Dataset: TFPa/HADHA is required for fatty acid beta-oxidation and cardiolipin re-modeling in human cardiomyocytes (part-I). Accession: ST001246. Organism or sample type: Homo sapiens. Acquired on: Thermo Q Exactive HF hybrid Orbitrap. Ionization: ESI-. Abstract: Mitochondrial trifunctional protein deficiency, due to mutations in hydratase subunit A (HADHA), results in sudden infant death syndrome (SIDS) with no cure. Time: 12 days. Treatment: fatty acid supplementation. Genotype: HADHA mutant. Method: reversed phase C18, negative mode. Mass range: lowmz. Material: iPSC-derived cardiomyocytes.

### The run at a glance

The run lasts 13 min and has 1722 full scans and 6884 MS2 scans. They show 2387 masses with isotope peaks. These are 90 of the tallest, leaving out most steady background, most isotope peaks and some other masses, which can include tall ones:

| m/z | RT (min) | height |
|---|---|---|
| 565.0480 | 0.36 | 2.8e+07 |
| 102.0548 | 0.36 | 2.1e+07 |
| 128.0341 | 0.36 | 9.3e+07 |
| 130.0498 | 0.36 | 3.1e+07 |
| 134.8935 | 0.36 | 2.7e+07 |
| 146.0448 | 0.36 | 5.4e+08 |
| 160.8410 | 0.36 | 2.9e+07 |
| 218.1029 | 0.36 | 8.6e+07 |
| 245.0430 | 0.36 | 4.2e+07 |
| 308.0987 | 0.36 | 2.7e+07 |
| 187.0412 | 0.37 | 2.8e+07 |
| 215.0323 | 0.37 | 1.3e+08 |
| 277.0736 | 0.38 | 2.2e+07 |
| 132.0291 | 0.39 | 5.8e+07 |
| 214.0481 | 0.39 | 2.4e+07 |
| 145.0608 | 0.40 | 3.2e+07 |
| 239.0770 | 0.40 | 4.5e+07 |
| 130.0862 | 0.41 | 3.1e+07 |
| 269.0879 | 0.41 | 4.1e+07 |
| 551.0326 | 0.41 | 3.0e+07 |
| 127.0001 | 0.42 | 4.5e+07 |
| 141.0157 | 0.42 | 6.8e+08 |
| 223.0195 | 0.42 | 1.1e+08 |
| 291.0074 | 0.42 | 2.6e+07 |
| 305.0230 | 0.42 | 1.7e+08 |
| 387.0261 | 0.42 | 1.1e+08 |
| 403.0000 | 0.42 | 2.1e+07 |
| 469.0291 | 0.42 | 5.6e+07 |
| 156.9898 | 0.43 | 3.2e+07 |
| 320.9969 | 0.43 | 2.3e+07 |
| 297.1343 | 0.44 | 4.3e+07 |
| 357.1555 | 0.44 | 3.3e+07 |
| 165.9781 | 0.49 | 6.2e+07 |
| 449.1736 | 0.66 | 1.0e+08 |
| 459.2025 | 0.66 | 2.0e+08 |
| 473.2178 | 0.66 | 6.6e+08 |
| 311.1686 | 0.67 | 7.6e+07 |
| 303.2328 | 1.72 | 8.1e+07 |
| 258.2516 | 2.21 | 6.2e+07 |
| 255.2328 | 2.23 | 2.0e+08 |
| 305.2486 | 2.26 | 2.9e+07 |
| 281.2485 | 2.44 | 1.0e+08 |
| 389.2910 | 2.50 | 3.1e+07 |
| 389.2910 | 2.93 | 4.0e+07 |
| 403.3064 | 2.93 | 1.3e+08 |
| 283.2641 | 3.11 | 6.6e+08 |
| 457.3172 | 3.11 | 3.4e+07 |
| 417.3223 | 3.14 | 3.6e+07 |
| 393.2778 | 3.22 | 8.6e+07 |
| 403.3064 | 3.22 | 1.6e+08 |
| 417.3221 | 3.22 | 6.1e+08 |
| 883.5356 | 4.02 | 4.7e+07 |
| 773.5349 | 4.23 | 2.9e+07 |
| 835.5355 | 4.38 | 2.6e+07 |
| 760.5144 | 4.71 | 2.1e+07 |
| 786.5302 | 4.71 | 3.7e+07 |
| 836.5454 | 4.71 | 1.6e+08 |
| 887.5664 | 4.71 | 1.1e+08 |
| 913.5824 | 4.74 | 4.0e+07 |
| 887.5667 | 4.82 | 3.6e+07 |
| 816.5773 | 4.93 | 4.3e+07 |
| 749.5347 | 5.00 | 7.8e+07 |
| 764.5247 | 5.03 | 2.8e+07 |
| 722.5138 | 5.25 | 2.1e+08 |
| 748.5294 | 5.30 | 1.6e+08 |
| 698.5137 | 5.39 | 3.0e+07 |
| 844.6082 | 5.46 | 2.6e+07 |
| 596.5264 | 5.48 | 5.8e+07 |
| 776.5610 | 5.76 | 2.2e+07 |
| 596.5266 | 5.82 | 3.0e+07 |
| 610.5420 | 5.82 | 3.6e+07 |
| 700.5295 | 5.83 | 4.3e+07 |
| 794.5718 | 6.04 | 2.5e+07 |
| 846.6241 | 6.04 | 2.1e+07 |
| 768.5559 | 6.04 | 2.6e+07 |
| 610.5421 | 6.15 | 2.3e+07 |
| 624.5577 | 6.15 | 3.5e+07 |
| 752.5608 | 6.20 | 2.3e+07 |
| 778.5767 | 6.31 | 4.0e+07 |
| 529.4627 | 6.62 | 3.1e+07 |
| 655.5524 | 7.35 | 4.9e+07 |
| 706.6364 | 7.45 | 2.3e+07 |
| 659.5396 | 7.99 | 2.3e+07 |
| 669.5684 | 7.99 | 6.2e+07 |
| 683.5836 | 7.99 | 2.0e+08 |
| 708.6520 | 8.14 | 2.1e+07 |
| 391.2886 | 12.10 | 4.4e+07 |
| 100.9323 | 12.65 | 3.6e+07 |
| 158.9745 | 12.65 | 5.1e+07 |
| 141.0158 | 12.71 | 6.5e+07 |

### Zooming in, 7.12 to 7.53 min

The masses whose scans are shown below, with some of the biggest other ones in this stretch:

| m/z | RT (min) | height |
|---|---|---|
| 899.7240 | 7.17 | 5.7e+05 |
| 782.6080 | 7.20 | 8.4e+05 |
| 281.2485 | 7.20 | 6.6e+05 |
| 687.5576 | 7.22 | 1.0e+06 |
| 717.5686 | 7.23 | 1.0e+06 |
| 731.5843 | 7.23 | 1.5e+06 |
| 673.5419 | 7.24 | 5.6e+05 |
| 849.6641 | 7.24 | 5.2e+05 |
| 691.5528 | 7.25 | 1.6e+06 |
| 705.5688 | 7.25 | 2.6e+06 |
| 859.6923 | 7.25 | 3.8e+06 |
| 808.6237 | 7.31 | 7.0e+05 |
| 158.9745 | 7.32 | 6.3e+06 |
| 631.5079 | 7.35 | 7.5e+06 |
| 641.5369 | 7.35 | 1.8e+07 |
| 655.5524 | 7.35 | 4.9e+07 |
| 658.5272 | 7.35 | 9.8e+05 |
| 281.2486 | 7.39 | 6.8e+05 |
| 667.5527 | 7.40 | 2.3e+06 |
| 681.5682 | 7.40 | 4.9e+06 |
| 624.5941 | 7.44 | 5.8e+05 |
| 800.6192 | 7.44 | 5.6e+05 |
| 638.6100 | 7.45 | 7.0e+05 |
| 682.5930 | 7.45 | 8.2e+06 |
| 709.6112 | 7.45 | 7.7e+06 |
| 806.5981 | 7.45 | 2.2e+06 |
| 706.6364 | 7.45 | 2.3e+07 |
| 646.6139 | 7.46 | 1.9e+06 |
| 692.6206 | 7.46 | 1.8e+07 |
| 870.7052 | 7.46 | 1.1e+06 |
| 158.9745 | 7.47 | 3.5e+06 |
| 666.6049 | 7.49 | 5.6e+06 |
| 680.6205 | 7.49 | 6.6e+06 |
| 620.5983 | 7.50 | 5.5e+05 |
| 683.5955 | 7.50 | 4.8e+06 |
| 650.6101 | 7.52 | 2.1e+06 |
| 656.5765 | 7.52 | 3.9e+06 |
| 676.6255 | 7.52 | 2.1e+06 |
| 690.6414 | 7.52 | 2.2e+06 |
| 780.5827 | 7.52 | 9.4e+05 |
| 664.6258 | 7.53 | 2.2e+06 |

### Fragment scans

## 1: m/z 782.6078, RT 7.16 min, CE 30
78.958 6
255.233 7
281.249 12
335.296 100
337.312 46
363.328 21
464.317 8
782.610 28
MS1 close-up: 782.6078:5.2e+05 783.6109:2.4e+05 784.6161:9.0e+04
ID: Ion C45H85NO7P-, likely [M-H]- of C45H86NO7P; structure open. Class: Glycerophospholipids.
Fragment ions: 782.610 = precursor; 363.328 = C24H43O2-; 337.312 = C22H41O2-; 335.296 = C22H39O2-; 281.249 = C18H33O2-; 255.233 = C16H31O2-

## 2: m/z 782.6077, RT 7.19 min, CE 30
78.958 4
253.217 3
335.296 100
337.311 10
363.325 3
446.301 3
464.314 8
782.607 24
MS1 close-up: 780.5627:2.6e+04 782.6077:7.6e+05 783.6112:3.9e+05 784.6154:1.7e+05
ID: Ion C45H85NO7P-, likely [M-H]- of C45H86NO7P; structure open. Class: Glycerophospholipids.
Fragment ions: 782.607 = precursor; 464.314 = C23H47NO6P-; 337.311 = C22H41O2-; 335.296 = C22H39O2-

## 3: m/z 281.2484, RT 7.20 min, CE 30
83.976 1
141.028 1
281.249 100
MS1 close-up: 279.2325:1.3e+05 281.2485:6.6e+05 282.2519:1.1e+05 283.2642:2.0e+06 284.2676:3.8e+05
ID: Ion formula C18H33O2-; adduct and structure open. May be an in-source fragment.

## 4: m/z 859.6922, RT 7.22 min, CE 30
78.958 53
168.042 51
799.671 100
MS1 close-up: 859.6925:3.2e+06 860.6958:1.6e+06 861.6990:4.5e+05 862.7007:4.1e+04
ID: Ion C48H96N2O8P-, likely [M+HCOO]- of C47H95N2O6P; structure open.
Fragment ions: 799.671 = C46H92N2O6P- loss of C2H4O2; 168.042 = C4H11NO4P-

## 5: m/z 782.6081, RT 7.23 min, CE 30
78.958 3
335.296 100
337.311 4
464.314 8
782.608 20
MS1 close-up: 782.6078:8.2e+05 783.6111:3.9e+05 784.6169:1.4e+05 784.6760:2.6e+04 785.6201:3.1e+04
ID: Ion C45H85NO7P-, likely [M-H]- of C45H86NO7P; structure open.
Fragment ions: 782.608 = precursor; 464.314 = C23H47NO6P-; 335.296 = C22H39O2-

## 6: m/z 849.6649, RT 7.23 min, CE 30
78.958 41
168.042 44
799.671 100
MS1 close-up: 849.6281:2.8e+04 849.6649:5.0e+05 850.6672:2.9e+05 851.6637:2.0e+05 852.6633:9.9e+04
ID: Comes out with scan 4, and the two masses fit one molecule, C47H95N2O6P, as [M+HCOO]- there and [M+Cl]- here. That would make the ion C47H95ClN2O6P-.

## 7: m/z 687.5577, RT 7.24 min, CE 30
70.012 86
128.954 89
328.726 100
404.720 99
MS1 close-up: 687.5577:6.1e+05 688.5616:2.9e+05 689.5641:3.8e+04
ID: Likely inorganic or metal-containing ion.

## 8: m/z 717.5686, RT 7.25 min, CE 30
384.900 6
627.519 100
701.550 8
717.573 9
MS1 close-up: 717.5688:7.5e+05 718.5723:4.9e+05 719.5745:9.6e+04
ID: Ion formula probably C44H77O7-.
Fragment ions: 717.573 = precursor; 627.519 = C37H71O7- loss of C7H6

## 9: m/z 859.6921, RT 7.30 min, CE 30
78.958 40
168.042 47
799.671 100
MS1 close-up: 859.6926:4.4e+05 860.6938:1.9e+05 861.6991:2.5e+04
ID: Lipid: SM 42:1;O2 (C47H95N2O6P, [M+HCOO]-).
Fragment ions: 799.671 = C46H92N2O6P- loss of C2H4O2; 168.042 = C4H11NO4P-

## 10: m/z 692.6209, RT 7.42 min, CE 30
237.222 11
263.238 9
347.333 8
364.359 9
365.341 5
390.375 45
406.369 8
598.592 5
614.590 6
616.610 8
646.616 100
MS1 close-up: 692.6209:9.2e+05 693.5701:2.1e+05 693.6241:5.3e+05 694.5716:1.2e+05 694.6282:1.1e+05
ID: Ion formula C43H82NO5-; adduct and structure open.
Fragment ions: 646.616 = C42H80NO3- loss of CH2O2; 614.590 = C41H76NO2- loss of C2H6O3; 598.592 = C41H76NO- loss of C2H6O4; 406.369 = C26H48NO2-; 390.375 = C26H48NO-; 364.359 = C24H46NO-; 263.238 = C18H31O-; 237.222 = C16H29O-

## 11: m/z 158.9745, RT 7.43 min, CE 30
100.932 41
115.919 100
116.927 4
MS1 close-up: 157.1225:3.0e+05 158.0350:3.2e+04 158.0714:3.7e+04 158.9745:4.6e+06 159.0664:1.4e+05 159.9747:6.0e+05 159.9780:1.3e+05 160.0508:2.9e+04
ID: Likely inorganic or metal-containing ion.

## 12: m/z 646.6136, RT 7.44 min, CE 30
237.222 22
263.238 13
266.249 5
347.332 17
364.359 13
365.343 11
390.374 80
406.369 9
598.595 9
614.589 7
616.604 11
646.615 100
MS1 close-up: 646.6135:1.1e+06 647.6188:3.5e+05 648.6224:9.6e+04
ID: Appears at about the same time as scan 10, and the two masses fit one molecule, C42H81NO3, as [M+HCOO]- there and [M-H]- here. That would make the ion C42H80NO3-.
Fragment ions: 646.615 = precursor; 616.604 = C41H78NO2- loss of CH2O; 614.589 = C41H76NO2- loss of CH4O; 598.595 = C41H76NO- loss of CH4O2; 406.369 = C26H48NO2-; 390.374 = C26H48NO-; 365.343 = C24H45O2-; 364.359 = C24H46NO-; 347.332 = C24H43O-; 266.249 = C17H32NO-; 263.238 = C18H31O-; 237.222 = C16H29O-

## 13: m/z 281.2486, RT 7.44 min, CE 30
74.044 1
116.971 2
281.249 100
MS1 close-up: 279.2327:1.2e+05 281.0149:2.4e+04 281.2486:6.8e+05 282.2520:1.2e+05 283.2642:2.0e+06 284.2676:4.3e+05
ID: Likely inorganic or metal-containing ion. This scan alone may not settle the call.

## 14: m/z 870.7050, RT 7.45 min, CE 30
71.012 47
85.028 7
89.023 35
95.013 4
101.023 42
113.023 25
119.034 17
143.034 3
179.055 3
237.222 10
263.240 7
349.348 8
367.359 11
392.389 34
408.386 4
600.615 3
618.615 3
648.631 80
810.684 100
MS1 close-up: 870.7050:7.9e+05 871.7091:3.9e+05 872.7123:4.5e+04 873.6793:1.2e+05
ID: Lipid HexCer 42:1;O2 (C48H93NO8, [M+CH3COO]-); chains and positions are not fixed.
Fragment ions: 810.684 = C48H92NO8- loss of C2H4O2; 648.631 = C42H82NO3-; 392.389 = C26H50NO-; 349.348 = C24H45O-; 237.222 = C16H29O-

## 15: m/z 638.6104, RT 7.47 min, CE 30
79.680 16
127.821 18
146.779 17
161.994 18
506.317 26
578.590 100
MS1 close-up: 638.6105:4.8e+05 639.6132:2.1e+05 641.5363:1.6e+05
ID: Ion formula C40H80NO4-; adduct and structure open.

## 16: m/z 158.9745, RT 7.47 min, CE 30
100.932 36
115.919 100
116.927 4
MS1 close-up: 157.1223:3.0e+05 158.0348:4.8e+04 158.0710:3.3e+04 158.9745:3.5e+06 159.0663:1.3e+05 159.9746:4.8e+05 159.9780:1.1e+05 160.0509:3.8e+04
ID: Likely inorganic or metal-containing ion.

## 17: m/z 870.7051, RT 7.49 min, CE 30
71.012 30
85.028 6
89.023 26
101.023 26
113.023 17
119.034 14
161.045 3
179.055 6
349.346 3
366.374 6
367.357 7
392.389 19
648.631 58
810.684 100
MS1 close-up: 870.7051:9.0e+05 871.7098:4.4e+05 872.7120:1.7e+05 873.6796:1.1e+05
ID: Lipid HexCer 42:1;O2 (C48H93NO8, [M+CH3COO]-); chains and positions are not fixed.
Fragment ions: 810.684 = C48H92NO8- loss of C2H4O2; 648.631 = C42H82NO3-; 392.389 = C26H50NO-; 367.357 = C24H47O2-; 366.374 = C24H48NO-; 179.055 = C6H11O6-; 113.023 = C5H5O3-

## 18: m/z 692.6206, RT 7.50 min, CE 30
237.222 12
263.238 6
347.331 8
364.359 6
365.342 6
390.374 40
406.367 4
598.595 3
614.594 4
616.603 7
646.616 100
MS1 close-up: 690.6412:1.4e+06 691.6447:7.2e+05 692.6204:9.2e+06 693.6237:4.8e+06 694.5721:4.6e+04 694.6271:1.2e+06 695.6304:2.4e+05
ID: Ion formula C43H82NO5-; adduct and structure open. Class: Sphingolipids.
Fragment ions: 646.616 = C42H80NO3- loss of CH2O2; 616.603 = C41H78NO2- loss of C2H4O3; 390.374 = C26H48NO-; 365.342 = C24H45O2-; 347.331 = C24H43O-; 263.238 = C18H31O-; 237.222 = C16H29O-

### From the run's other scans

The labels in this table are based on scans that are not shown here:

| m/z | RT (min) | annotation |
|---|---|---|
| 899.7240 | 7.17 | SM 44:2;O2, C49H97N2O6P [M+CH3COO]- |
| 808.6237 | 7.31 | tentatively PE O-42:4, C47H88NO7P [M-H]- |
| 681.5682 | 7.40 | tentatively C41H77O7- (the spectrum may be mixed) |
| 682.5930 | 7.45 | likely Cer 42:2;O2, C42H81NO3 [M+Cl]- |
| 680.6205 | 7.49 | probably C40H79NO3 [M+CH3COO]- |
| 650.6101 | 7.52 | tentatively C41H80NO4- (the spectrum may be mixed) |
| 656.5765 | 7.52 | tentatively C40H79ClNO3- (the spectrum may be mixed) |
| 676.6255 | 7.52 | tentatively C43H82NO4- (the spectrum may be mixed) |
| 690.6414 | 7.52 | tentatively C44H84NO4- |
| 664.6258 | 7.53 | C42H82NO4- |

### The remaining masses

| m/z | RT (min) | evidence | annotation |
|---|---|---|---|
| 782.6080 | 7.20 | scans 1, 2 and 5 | probably C45H86NO7P [M-H]- |
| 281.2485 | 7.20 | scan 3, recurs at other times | probably C18H33O2- (perhaps background, or a peak's tail) |
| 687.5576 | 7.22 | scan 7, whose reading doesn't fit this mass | unlabelled |
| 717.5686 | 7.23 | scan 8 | tentatively C44H77O7- |
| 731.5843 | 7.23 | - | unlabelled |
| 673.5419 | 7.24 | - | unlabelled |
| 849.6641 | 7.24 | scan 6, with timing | probably [M+Cl]- of the molecule that gives 859.6923 (SM 42:1;O2) |
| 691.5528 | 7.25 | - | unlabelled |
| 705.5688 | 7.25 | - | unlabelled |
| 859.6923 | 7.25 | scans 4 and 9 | SM 42:1;O2, C47H95N2O6P [M+HCOO]- |
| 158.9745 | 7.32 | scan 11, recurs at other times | probably an inorganic or metal-containing ion (perhaps background, or a peak's tail) |
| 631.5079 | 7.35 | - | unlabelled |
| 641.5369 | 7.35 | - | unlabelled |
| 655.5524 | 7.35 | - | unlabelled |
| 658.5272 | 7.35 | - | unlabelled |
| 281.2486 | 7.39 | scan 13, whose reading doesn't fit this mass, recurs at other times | unlabelled (perhaps background, or a peak's tail) |
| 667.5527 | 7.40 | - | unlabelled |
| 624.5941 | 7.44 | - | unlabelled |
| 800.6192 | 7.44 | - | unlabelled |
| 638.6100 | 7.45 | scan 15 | probably C40H80NO4- |
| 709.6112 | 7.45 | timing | probably [M+NO3]- of the molecule that gives 682.5930 (likely Cer 42:2;O2) |
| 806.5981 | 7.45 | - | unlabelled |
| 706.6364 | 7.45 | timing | probably [M+CH3COO]- of the molecule that gives 682.5930 (likely Cer 42:2;O2) |
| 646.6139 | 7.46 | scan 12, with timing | probably [M-H]- of the molecule that gives 682.5930 (likely Cer 42:2;O2) |
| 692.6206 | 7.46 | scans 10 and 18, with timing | probably [M+HCOO]- of the molecule that gives 682.5930 (likely Cer 42:2;O2) |
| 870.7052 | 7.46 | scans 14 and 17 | HexCer 42:1;O2, C48H93NO8 [M+CH3COO]- |
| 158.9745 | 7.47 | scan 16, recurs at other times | probably an inorganic or metal-containing ion (perhaps background, or a peak's tail) |
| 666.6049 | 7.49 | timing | probably [M+HCOO]- of the molecule that gives 680.6205 (C40H79NO3) |
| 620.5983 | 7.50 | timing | probably [M-H]- of the molecule that gives 680.6205 (C40H79NO3) |
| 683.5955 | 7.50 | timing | probably [M+NO3]- of the molecule that gives 680.6205 (C40H79NO3) |
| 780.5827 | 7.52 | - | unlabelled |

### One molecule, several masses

- At 7.25 min, 2 masses probably come from one molecule, SM 42:1;O2 (C47H95N2O6P): 859.6923 [M+HCOO]- and 849.6641 [M+Cl]-.
- At 7.45 min, 5 masses probably come from one molecule, likely Cer 42:2;O2 (C42H81NO3): 682.5930 [M+Cl]-, 646.6139 [M-H]-, 692.6206 [M+HCOO]-, 706.6364 [M+CH3COO]- and 709.6112 [M+NO3]-.
- At 7.49 min, 4 masses probably come from one molecule, C40H79NO3: 680.6205 [M+CH3COO]-, 620.5983 [M-H]-, 666.6049 [M+HCOO]- and 683.5955 [M+NO3]-.